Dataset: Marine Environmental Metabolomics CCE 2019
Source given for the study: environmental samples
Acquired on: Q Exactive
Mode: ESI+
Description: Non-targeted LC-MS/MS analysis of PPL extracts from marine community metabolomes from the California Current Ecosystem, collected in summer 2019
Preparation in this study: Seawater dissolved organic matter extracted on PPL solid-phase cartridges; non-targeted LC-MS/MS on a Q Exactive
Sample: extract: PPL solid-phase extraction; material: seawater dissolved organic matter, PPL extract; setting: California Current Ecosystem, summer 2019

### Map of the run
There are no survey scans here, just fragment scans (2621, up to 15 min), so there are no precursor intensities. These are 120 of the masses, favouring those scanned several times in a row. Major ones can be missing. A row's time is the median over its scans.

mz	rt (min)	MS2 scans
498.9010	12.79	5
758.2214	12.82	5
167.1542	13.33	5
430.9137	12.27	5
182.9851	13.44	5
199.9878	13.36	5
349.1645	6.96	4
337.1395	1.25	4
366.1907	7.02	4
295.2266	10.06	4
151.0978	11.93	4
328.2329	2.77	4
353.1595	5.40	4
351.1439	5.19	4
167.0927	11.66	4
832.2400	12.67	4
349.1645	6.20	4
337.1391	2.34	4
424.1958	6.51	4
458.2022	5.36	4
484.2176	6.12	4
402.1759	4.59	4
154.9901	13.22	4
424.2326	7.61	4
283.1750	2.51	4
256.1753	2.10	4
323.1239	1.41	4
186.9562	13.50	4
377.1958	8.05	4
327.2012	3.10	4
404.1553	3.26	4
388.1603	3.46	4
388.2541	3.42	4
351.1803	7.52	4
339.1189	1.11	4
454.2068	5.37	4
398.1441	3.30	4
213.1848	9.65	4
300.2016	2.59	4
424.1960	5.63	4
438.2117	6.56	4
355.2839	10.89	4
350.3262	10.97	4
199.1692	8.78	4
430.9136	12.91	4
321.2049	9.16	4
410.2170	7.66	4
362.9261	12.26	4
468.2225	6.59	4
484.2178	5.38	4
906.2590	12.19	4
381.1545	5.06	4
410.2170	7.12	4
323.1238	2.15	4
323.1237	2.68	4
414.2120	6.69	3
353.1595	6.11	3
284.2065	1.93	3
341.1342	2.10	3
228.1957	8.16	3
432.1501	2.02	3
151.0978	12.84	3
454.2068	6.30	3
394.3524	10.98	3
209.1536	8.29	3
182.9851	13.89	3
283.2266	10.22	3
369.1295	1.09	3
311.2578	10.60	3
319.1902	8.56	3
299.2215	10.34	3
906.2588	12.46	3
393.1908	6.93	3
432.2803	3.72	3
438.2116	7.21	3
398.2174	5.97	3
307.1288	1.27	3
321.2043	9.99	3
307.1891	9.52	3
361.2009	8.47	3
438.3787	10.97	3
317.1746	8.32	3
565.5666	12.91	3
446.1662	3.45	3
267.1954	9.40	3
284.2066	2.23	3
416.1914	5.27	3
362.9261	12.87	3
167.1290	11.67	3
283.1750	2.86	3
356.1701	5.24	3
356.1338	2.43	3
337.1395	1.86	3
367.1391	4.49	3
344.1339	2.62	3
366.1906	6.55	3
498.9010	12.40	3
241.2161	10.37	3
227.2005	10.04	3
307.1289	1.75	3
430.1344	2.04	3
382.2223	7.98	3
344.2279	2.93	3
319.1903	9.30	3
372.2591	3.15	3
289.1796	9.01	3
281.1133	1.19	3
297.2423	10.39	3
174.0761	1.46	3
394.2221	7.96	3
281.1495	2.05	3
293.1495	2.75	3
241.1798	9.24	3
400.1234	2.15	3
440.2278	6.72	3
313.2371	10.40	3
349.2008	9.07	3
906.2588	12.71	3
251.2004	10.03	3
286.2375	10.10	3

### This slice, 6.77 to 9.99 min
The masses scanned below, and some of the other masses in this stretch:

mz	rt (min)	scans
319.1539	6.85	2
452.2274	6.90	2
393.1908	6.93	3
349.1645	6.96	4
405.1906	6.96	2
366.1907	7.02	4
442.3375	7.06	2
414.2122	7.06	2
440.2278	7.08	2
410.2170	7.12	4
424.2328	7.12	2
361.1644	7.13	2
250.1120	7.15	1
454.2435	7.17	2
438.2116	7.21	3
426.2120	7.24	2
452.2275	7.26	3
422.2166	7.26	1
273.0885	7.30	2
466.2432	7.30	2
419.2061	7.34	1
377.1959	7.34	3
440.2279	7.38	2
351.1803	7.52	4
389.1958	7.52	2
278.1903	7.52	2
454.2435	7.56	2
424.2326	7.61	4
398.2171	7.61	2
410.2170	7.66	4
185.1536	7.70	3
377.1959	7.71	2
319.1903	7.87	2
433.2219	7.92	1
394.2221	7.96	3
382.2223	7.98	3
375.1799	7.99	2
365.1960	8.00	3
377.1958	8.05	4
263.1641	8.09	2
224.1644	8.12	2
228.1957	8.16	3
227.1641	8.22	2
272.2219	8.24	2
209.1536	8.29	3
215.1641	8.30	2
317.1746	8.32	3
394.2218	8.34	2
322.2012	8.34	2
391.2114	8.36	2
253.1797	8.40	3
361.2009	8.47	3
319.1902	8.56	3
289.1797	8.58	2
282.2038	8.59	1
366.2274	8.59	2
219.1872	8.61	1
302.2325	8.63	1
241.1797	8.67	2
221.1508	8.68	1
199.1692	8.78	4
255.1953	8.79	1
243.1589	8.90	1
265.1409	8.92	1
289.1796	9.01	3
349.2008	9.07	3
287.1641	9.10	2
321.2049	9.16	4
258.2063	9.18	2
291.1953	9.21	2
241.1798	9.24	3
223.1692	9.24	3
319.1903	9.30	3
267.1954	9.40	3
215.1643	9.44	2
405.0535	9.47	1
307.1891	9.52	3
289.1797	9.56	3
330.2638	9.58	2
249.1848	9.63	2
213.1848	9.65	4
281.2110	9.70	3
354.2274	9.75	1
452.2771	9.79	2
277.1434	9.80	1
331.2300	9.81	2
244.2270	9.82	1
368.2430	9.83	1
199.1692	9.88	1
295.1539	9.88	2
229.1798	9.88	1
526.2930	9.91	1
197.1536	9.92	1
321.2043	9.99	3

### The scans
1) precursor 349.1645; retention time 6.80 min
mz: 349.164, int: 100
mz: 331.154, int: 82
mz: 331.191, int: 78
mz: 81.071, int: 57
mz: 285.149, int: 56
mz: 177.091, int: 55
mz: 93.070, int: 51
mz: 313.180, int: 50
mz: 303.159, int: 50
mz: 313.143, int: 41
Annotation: Ion C19H25O6+, likely [M+H]+ of C19H24O6; structure open. Confidence 0.86.
Annotated peaks:
m/z 349.164 C19H25O6+ (precursor)
m/z 331.154 C19H23O5+ (loss of H2O)
m/z 313.143 C19H21O4+ (loss of 2 H2O)
m/z 303.159 C18H23O4+ (loss of CH2O2)
m/z 285.149 C18H21O3+ (loss of CH2O2 + H2O)
m/z 177.091 C11H13O2+
m/z 93.070 C7H9+
m/z 81.071 C6H9+

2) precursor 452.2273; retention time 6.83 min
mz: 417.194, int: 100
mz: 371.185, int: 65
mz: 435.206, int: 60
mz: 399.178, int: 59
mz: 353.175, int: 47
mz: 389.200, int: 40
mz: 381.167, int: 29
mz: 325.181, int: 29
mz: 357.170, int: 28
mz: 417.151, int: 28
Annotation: Ion C23H34NO8+, likely [M+NH4]+ of C23H30O8; structure open. Confidence 0.96.
Annotated peaks:
m/z 371.185 C22H27O5+
m/z 357.170 C21H25O5+
m/z 353.175 C22H25O4+
m/z 325.181 C21H25O3+

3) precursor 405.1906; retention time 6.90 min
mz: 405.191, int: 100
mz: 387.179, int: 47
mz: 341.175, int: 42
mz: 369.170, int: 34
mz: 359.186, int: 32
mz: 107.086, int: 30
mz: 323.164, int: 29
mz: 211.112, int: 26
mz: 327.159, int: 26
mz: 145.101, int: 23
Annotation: Ion C22H29O7+, likely [M+H]+ of C22H28O7; structure open. Confidence 0.87.
Annotated peaks:
m/z 405.191 C22H29O7+ (precursor)
m/z 369.170 C22H25O5+ (loss of 2 H2O)
m/z 359.186 C21H27O5+ (loss of CH2O2)
m/z 341.175 C21H25O4+ (loss of CH2O2 + H2O)
m/z 327.159 C20H23O4+ (loss of C2H6O3)
m/z 323.164 C21H23O3+
m/z 211.112 C15H15O+
m/z 107.086 C8H11+

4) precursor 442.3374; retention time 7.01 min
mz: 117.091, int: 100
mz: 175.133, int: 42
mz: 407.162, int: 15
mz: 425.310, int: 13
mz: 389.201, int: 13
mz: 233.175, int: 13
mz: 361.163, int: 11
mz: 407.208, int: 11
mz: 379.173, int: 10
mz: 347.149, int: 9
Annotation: Tentatively PPG (7), CC(O)COC(C)COC(C)COC(C)COC(C)COC(C)COC(C)CO (C21H44O8, [M+NH4]+). A better scan would help confirm this. Confidence 0.59.
Structure candidates for C21H44O8 [M+NH4]+, most likely first:
PPG (7), CC(O)COC(C)COC(C)COC(C)COC(C)COC(C)COC(C)CO, p=0.59
none of these, p=0.41
Annotated peaks:
m/z 233.175 C12H25O4+
m/z 175.133 C9H19O3+
m/z 117.091 C6H13O2+

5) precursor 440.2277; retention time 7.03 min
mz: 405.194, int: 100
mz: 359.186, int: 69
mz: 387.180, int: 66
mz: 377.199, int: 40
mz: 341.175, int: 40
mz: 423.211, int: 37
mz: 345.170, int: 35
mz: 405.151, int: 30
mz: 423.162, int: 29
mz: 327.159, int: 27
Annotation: Ion C22H34NO8+, likely [M+NH4]+ of C22H30O8; structure open. Confidence 0.97.
Annotated peaks:
m/z 387.180 C22H27O6+ (loss of 2 H2O + NH3)
m/z 359.186 C21H27O5+
m/z 345.170 C20H25O5+
m/z 341.175 C21H25O4+
m/z 327.159 C20H23O4+

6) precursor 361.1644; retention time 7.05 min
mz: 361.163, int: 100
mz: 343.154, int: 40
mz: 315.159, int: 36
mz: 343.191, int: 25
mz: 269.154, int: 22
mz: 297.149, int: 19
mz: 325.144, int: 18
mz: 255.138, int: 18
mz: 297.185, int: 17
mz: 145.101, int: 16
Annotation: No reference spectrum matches. Formula: undetermined. Mass differences fit 2 H2O to 325.144, CH2O2 to 315.159, CH2O2 + H2O to 297.149.

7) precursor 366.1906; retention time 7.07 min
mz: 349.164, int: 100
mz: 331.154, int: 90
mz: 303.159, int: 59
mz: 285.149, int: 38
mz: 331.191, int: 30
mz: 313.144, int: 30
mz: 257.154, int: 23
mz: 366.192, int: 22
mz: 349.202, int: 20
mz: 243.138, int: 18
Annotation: This mass peaks at the same time as that of scan 1, and together they fit one molecule, C19H24O6, as [M+H]+ there and [M+NH4]+ here. So this ion is probably C19H28NO6+.
Annotated peaks:
m/z 366.192 C19H28NO6+ (precursor)
m/z 331.154 C19H23O5+ (loss of H2O + NH3)
m/z 313.144 C19H21O4+ (loss of 2 H2O + NH3)
m/z 303.159 C18H23O4+ (loss of CH5NO2)
m/z 285.149 C18H21O3+
m/z 257.154 C17H21O2+
m/z 243.138 C16H19O2+

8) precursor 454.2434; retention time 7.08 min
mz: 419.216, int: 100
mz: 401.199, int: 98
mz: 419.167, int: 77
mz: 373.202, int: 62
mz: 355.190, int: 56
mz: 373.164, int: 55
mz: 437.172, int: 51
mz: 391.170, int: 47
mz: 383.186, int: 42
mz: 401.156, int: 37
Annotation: Ion C23H36NO8+, likely [M+NH4]+ of C23H32O8; structure open.

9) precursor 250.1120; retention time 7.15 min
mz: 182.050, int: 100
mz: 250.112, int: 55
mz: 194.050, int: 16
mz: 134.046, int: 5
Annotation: Tentatively N-(3-methylbut-2-enyl)-2-methylsulfanyl-7H-purin-6-amine, CSc1nc(NCC=C(C)C)c2[nH]cnc2n1 (C11H15N5S, [M+H]+). Confidence 0.61.
Structure candidates for C11H15N5S [M+H]+, most likely first:
N-(3-methylbut-2-enyl)-2-methylsulfanyl-7H-purin-6-amine, CSc1nc(NCC=C(C)C)c2[nH]cnc2n1, p=0.61
none of these, p=0.39
Annotated peaks:
m/z 250.112 C11H16N5S+ (precursor)
m/z 194.050 C7H8N5S+ (loss of C4H8)
m/z 182.050 C6H8N5S+ (loss of C5H8)
m/z 134.046 C5H4N5+

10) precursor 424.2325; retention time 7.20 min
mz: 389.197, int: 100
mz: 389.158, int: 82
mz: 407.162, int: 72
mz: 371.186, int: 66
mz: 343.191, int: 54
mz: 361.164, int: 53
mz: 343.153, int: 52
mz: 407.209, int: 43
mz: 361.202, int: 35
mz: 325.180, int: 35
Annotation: Ion C22H34NO7+, likely [M+NH4]+ of C22H30O7; structure open.

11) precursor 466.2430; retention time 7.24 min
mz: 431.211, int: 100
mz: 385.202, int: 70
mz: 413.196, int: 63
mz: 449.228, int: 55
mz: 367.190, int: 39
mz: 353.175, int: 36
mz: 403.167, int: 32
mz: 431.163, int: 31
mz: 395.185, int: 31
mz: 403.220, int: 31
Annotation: The ion is C24H36NO8+. Confidence 0.99.
Annotated peaks:
m/z 413.196 C24H29O6+ (loss of 2 H2O + NH3)
m/z 403.220 C19H33NO8+•
m/z 385.202 C23H29O5+
m/z 367.190 C23H27O4+
m/z 353.175 C22H25O4+

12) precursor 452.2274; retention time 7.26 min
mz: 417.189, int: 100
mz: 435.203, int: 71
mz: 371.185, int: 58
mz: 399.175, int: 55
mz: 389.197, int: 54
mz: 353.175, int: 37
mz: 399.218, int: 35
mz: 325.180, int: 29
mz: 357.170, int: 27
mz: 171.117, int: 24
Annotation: Ion C23H34NO8+, likely [M+NH4]+ of C23H30O8; structure open. Confidence 0.98.
Annotated peaks:
m/z 435.203 C23H31O8+ (loss of NH3)
m/z 389.197 C22H29O6+ (loss of CH5NO2)
m/z 371.185 C22H27O5+
m/z 357.170 C21H25O5+
m/z 353.175 C22H25O4+
m/z 325.180 C21H25O3+
m/z 171.117 C13H15+

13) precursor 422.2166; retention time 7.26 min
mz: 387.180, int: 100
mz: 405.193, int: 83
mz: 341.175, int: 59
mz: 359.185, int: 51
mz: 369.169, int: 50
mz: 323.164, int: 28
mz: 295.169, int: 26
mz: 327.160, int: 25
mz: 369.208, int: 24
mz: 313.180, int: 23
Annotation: Ion C22H32NO7+, likely [M+NH4]+ of C22H28O7; structure open. Confidence 0.96.
Annotated peaks:
m/z 405.193 C22H29O7+ (loss of NH3)
m/z 359.185 C21H27O5+ (loss of CH5NO2)
m/z 341.175 C21H25O4+
m/z 327.160 C20H23O4+
m/z 323.164 C21H23O3+
m/z 313.180 C20H25O3+
m/z 295.169 C20H23O2+

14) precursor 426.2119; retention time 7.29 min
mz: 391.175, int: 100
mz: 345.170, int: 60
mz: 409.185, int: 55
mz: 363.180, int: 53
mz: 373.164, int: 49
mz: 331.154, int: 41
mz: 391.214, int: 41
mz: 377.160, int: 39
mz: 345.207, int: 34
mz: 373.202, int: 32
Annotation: Ion C21H32NO8+, likely [M+NH4]+ of C21H28O8; structure open. Confidence 0.96.
Annotated peaks:
m/z 377.160 C20H25O7+
m/z 345.170 C20H25O5+
m/z 331.154 C19H23O5+

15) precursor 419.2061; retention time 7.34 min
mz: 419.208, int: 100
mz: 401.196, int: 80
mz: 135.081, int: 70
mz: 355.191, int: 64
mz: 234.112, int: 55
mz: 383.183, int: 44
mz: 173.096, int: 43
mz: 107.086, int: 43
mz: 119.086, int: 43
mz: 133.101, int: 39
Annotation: Ion C23H31O7+, likely [M+H]+ of C23H30O7; structure open. Confidence 0.84.
Annotated peaks:
m/z 419.208 C23H31O7+ (precursor)
m/z 401.196 C23H29O6+ (loss of H2O)
m/z 355.191 C22H27O4+ (loss of CH2O2 + H2O)
m/z 173.096 C12H13O+
m/z 135.081 C9H11O+
m/z 119.086 C9H11+
m/z 107.086 C8H11+

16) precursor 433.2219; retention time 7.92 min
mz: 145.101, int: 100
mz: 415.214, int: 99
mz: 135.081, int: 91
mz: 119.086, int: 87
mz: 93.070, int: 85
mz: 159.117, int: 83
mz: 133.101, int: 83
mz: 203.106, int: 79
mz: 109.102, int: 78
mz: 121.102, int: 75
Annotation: Ion C24H33O7+, likely [M+H]+ of C24H32O7; structure open. Confidence 0.84.
Structure candidates for C24H32O7 [M+H]+, most likely first:
Atranone T, CC1=CCC2=C(C(C)C)C(O)C(=O)OC2(C)CCC(C)=C2OC(=O)C3C2C1OC3(C)O, p=0.07
Atranone F, CC(=O)OC1C(C)=CCC2C(C(C)C)=CC(=O)OC2(C)CCC(C)=C2OC(=O)CC21O, p=0.03
none of these, p=0.90
Annotated peaks:
m/z 415.214 C24H31O6+ (loss of H2O)
m/z 159.117 C12H15+
m/z 135.081 C9H11O+
m/z 121.102 C9H13+
m/z 119.086 C9H11+
m/z 109.102 C8H13+
m/z 93.070 C7H9+

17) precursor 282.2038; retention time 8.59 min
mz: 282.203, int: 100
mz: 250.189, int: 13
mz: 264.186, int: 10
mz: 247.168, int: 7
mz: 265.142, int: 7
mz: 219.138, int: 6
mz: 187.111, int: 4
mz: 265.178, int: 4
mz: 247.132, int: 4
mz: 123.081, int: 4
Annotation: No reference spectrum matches. Formula: undetermined. Mass differences fit NH3 to 265.178, H2O + NH3 to 247.168.

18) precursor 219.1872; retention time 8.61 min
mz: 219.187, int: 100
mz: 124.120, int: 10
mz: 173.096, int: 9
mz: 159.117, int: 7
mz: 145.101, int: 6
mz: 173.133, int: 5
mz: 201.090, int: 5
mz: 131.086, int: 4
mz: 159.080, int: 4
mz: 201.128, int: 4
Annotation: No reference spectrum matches. Formula: undetermined. Small ions: 173.133 C13H17+, 159.117 C12H15+, 131.086 C10H11+.

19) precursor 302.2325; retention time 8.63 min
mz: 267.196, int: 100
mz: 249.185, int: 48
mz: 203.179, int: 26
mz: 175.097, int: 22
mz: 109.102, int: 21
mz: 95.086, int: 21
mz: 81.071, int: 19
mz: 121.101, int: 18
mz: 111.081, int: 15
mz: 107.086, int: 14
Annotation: Ion C16H32NO4+, likely [M+NH4]+ of C16H28O4; structure open. Confidence 0.87.
Annotated peaks:
m/z 267.196 C16H27O3+ (loss of H2O + NH3)
m/z 249.185 C16H25O2+ (loss of 2 H2O + NH3)
m/z 203.179 C15H23+
m/z 175.097 C8H15O4+
m/z 121.101 C9H13+
m/z 111.081 C7H11O+
m/z 109.102 C8H13+
m/z 107.086 C8H11+
m/z 95.086 C7H11+
m/z 81.071 C6H9+

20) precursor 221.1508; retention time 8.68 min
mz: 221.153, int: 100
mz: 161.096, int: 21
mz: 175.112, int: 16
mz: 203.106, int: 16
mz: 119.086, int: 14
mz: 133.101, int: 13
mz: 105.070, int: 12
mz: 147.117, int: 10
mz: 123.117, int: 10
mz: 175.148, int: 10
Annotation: Ion C12H22NaO2+, likely [M+Na]+ of C12H22O2; structure open.

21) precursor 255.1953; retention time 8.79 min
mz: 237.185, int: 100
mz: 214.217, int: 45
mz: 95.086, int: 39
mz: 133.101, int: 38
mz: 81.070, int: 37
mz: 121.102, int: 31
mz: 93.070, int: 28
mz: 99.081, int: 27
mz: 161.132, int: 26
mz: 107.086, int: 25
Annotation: Ion C15H27O3+, likely [M+H]+ of C15H26O3; structure open. Confidence 0.89.
Structure candidates for C15H26O3 [M+H]+, most likely first:
4-hydroxybut-2-enyl undec-10-enoate, C=CCCCCCCCCC(=O)OCC=CCO, p=0.06
none of these, p=0.94
Annotated peaks:
m/z 237.185 C15H25O2+ (loss of H2O)
m/z 161.132 C12H17+
m/z 121.102 C9H13+
m/z 107.086 C8H11+
m/z 99.081 C6H11O+
m/z 95.086 C7H11+
m/z 93.070 C7H9+
m/z 81.070 C6H9+

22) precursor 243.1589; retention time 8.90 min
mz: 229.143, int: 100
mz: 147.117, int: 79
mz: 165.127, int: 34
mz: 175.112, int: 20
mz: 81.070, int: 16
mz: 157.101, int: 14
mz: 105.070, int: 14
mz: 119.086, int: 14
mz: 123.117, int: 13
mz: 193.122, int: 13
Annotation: A weak lead: FA 12:2;O2 methyl ester, C13H22O4, [M+H]+. Confidence 0.55.
Annotated peaks:
m/z 229.143 C12H21O4+ (loss of CH2)
m/z 193.122 C12H17O2+
m/z 175.112 C12H15O+
m/z 165.127 C11H17O+ (loss of C2H6O3)
m/z 157.101 C12H13+
m/z 147.117 C11H15+
m/z 123.117 C9H15+
m/z 119.086 C9H11+
m/z 105.070 C8H9+
m/z 81.070 C6H9+

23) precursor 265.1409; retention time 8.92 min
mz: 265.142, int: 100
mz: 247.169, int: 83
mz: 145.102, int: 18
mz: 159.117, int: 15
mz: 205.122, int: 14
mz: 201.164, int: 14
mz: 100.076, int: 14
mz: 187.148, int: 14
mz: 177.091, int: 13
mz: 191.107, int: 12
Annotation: Comes out with scan 22, and the two masses fit one molecule, C13H22O4, as [M+H]+ there and [M+Na]+ here. So this ion is probably C13H22NaO4+.

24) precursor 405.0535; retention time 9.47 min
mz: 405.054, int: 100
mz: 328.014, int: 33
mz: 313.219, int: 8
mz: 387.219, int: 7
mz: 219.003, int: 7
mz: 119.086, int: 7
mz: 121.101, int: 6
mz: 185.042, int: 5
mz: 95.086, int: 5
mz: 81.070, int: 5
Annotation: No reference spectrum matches. Tentative formulas, best first: C13H17N4O7S2+, score 0.27. Small ions: 121.101 C9H13+, 119.086 C9H11+, 95.086 C7H11+, 81.070 C6H9+.

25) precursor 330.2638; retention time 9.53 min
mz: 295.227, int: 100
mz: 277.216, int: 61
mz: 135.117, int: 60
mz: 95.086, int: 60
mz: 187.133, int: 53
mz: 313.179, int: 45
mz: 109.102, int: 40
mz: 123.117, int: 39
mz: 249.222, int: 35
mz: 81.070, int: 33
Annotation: Ion C18H36NO4+, likely [M+NH4]+ of C18H32O4; structure open. Confidence 0.98.
Annotated peaks:
m/z 277.216 C18H29O2+ (loss of 2 H2O + NH3)
m/z 249.222 C17H29O+
m/z 187.133 C10H19O3+
m/z 135.117 C10H15+
m/z 123.117 C9H15+
m/z 109.102 C8H13+
m/z 95.086 C7H11+
m/z 81.070 C6H9+

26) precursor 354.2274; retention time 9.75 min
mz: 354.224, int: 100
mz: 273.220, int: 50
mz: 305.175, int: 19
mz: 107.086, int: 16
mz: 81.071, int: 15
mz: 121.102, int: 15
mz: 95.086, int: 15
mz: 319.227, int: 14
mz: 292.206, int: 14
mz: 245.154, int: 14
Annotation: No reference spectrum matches. Formula: undetermined. Small ions: 121.102 C9H13+, 107.086 C8H11+, 95.086 C7H11+, 81.071 C6H9+.

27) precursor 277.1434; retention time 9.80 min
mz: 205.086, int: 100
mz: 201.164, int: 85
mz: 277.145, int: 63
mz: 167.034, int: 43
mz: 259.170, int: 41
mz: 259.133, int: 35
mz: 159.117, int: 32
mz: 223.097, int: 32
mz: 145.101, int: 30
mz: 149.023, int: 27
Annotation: The ion is C16H21O4+. Confidence 0.99.
Annotated peaks:
m/z 277.145 C16H21O4+ (precursor)
m/z 259.133 C16H19O3+ (loss of H2O)
m/z 223.097 C12H15O4+ (loss of C4H6)
m/z 205.086 C12H13O3+ (loss of C4H8O)
m/z 167.034 C8H7O4+
m/z 159.117 C12H15+
m/z 149.023 C8H5O3+

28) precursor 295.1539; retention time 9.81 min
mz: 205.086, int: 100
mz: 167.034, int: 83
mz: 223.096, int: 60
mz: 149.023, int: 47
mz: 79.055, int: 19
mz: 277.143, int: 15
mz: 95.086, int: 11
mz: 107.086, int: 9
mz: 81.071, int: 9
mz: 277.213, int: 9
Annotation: Ion C16H23O5+, likely [M+H]+ of C16H22O5; structure open. Confidence 1.00.
Annotated peaks:
m/z 277.143 C16H21O4+ (loss of H2O)
m/z 223.096 C12H15O4+ (loss of C4H8O)
m/z 205.086 C12H13O3+ (loss of C4H10O2)
m/z 167.034 C8H7O4+
m/z 149.023 C8H5O3+
m/z 107.086 C8H11+
m/z 95.086 C7H11+
m/z 81.071 C6H9+
m/z 79.055 C6H7+

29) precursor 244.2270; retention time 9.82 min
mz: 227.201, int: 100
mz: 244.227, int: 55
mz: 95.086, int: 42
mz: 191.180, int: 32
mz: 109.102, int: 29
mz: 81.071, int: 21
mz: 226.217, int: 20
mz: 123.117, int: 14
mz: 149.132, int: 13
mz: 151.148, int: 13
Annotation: The ion is C14H30NO2+. Confidence 1.00.
Annotated peaks:
m/z 244.227 C14H30NO2+ (precursor)
m/z 227.201 C14H27O2+ (loss of NH3)
m/z 226.217 C14H28NO+ (loss of H2O)
m/z 191.180 C14H23+ (loss of 2 H2O + NH3)
m/z 151.148 C11H19+
m/z 149.132 C11H17+
m/z 123.117 C9H15+
m/z 109.102 C8H13+
m/z 95.086 C7H11+
m/z 81.071 C6H9+

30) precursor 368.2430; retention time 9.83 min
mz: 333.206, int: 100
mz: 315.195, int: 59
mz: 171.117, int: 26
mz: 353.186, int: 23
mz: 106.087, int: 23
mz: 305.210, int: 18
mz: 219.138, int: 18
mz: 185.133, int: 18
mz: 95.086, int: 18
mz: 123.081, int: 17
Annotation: The ion is C20H34NO5+. Confidence 1.00.
Annotated peaks:
m/z 333.206 C20H29O4+ (loss of H2O + NH3)
m/z 219.138 C14H19O2+
m/z 185.133 C14H17+
m/z 171.117 C13H15+
m/z 123.081 C8H11O+
m/z 95.086 C7H11+

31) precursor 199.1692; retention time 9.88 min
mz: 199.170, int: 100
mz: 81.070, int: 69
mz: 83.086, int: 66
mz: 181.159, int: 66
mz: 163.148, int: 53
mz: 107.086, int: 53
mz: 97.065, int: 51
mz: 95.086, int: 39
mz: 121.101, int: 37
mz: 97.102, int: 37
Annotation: Ion C12H23O2+, likely [M+H]+ of C12H22O2; structure open. Confidence 0.96.
Annotated peaks:
m/z 199.170 C12H23O2+ (precursor)
m/z 181.159 C12H21O+ (loss of H2O)
m/z 163.148 C12H19+ (loss of 2 H2O)
m/z 121.101 C9H13+
m/z 107.086 C8H11+
m/z 97.102 C7H13+
m/z 97.065 C6H9O+
m/z 95.086 C7H11+
m/z 83.086 C6H11+
m/z 81.070 C6H9+

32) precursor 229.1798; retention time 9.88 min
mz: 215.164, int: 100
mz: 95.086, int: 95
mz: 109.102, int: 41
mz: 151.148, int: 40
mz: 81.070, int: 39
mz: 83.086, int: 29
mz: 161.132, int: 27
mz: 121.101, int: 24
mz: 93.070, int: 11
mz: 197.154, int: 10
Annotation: Ion C13H25O3+, likely [M+H]+ of C13H24O3; structure open. Confidence 0.99. Class: Fatty Acyls.
Annotated peaks:
m/z 215.164 C12H23O3+ (loss of CH2)
m/z 197.154 C12H21O2+ (loss of CH4O)
m/z 161.132 C12H17+
m/z 151.148 C11H19+ (loss of C2H6O3)
m/z 121.101 C9H13+
m/z 109.102 C8H13+
m/z 95.086 C7H11+
m/z 93.070 C7H9+
m/z 83.086 C6H11+
m/z 81.070 C6H9+

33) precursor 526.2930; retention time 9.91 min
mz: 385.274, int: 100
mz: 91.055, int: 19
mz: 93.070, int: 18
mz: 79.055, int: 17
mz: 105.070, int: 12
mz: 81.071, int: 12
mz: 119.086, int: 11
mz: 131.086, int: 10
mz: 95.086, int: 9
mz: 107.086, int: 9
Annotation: Lipid: LPE 22:6 (C27H44NO7P, [M+H]+). Double-bond position and branching are not determined.
Annotated peaks:
m/z 385.274 C25H37O3+
m/z 131.086 C10H11+
m/z 119.086 C9H11+
m/z 107.086 C8H11+
m/z 105.070 C8H9+
m/z 95.086 C7H11+
m/z 93.070 C7H9+
m/z 91.055 C7H7+
m/z 81.071 C6H9+
m/z 79.055 C6H7+

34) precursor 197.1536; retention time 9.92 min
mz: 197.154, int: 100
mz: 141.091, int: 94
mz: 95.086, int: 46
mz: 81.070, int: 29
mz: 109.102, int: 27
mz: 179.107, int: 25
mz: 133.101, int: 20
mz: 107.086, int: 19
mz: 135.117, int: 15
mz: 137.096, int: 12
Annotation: The ion is C12H21O2+. Confidence 1.00.
Annotated peaks:
m/z 197.154 C12H21O2+ (precursor)
m/z 141.091 C8H13O2+ (loss of C4H8)
m/z 137.096 C9H13O+ (loss of C3H8O)
m/z 135.117 C10H15+ (loss of C2H6O2)
m/z 109.102 C8H13+ (loss of C4H8O2)
m/z 107.086 C8H11+ (loss of C4H10O2)
m/z 95.086 C7H11+
m/z 81.070 C6H9+

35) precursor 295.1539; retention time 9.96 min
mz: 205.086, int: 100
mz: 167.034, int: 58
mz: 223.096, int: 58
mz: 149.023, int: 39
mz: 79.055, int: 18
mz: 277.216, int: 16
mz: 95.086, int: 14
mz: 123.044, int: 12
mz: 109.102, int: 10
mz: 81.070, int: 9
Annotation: Ion C16H23O5+, likely [M+H]+ of C16H22O5; structure open. Confidence 0.99.
Annotated peaks:
m/z 223.096 C12H15O4+ (loss of C4H8O)
m/z 205.086 C12H13O3+ (loss of C4H10O2)
m/z 167.034 C8H7O4+
m/z 149.023 C8H5O3+
m/z 123.044 C7H7O2+
m/z 109.102 C8H13+
m/z 95.086 C7H11+
m/z 81.070 C6H9+
m/z 79.055 C6H7+

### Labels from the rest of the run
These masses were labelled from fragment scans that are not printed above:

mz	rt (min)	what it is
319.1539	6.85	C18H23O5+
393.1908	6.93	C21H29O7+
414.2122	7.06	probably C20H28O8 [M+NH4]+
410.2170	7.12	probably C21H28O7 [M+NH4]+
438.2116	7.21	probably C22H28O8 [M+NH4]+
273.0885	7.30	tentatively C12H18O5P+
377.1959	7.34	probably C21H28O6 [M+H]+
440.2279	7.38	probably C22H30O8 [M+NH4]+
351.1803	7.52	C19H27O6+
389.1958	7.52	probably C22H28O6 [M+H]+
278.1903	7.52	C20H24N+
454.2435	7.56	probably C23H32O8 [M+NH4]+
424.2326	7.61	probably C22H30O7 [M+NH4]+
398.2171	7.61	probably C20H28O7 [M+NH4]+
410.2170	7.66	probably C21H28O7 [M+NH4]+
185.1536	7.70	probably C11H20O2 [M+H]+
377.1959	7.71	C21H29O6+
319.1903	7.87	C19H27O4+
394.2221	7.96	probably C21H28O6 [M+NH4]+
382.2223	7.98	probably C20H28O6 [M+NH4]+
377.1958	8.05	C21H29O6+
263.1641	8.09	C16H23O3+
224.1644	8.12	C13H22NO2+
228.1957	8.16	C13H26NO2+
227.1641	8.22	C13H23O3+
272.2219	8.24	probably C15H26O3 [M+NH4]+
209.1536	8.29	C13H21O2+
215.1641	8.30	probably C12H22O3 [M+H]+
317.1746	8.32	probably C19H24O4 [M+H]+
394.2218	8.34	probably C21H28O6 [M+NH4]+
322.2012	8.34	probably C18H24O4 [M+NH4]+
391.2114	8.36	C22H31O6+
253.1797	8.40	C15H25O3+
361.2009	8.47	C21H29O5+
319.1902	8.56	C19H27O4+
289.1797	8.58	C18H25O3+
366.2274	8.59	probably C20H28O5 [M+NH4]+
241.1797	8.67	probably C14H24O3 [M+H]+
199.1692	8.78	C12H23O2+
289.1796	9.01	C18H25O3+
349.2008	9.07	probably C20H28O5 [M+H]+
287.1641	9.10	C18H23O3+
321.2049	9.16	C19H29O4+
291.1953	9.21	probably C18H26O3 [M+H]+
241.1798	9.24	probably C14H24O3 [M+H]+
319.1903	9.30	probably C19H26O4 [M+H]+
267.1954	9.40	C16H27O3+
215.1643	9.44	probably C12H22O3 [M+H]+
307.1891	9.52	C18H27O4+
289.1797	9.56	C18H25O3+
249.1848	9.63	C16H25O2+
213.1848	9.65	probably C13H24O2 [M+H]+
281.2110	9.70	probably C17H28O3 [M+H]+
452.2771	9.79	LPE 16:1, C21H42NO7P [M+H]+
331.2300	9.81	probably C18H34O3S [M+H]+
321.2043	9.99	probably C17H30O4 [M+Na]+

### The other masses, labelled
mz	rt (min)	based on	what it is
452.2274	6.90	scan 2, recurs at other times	probably C23H30O8 [M+NH4]+ (perhaps background, or a peak's tail)
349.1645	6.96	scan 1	probably C19H24O6 [M+H]+
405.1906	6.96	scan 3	probably C22H28O7 [M+H]+
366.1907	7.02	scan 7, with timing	probably [M+NH4]+ of the molecule that gives 349.1645 (C19H24O6)
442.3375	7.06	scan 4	tentatively PPG (7), C21H44O8 [M+NH4]+, usually a lab contaminant
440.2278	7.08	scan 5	probably C22H30O8 [M+NH4]+
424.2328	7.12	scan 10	probably C22H30O7 [M+NH4]+
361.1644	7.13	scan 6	unlabelled
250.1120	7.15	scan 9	tentatively N-(3-methylbut-2-enyl)-2-methylsulfanyl-7H-purin-6-amine, C11H15N5S [M+H]+
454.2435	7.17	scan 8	probably C23H32O8 [M+NH4]+
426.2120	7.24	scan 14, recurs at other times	probably C21H28O8 [M+NH4]+ (perhaps background, or a peak's tail)
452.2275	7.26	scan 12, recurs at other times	probably C23H30O8 [M+NH4]+ (perhaps background, or a peak's tail)
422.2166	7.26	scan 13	probably C22H28O7 [M+NH4]+
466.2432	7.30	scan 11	C24H36NO8+
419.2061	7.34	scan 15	probably C23H30O7 [M+H]+
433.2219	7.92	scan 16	probably C24H32O7 [M+H]+
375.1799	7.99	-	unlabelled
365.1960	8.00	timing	probably [M+H]+ of the molecule that gives 382.2223 (C20H28O6)
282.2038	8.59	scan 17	unlabelled
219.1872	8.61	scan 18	unlabelled
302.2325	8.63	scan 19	probably C16H28O4 [M+NH4]+
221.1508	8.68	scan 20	probably C12H22O2 [M+Na]+
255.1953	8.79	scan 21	probably C15H26O3 [M+H]+
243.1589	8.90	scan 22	tentatively FA 12:2;O2 methyl ester, C13H22O4 [M+H]+
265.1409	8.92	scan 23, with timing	probably [M+Na]+ of the molecule that gives 243.1589 (tentatively FA 12:2;O2 methyl ester)
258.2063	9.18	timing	probably [M+NH4]+ of the molecule that gives 241.1798 (C14H24O3)
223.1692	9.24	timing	probably [M+H-H2O]+ of the molecule that gives 241.1798 (C14H24O3)
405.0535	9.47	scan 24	unlabelled
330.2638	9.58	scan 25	probably C18H32O4 [M+NH4]+
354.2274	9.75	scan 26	unlabelled
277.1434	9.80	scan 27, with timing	probably [M+H-H2O]+ of the molecule that gives 295.1539 (C16H22O5)
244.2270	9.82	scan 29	C14H30NO2+
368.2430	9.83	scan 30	C20H34NO5+
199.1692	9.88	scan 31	probably C12H22O2 [M+H]+
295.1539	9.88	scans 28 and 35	probably C16H22O5 [M+H]+
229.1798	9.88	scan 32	probably C13H24O3 [M+H]+
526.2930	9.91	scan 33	LPE 22:6, C27H44NO7P [M+H]+
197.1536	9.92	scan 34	C12H21O2+

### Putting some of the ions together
- At 6.96 min, 2 masses probably come from one molecule, C19H24O6: 349.1645 [M+H]+ and 366.1907 [M+NH4]+.
- At 7.98 min, 2 masses probably come from one molecule, C20H28O6: 382.2223 [M+NH4]+ and 365.1960 [M+H]+.
- At 8.90 min, 2 masses probably come from one molecule, tentatively FA 12:2;O2 methyl ester (C13H22O4): 243.1589 [M+H]+ and 265.1409 [M+Na]+.
- At 9.24 min, 3 masses probably come from one molecule, C14H24O3: 241.1798 [M+H]+, 258.2063 [M+NH4]+ and 223.1692 [M+H-H2O]+.
- At 9.88 min, 2 masses probably come from one molecule, C16H22O5: 295.1539 [M+H]+ and 277.1434 [M+H-H2O]+.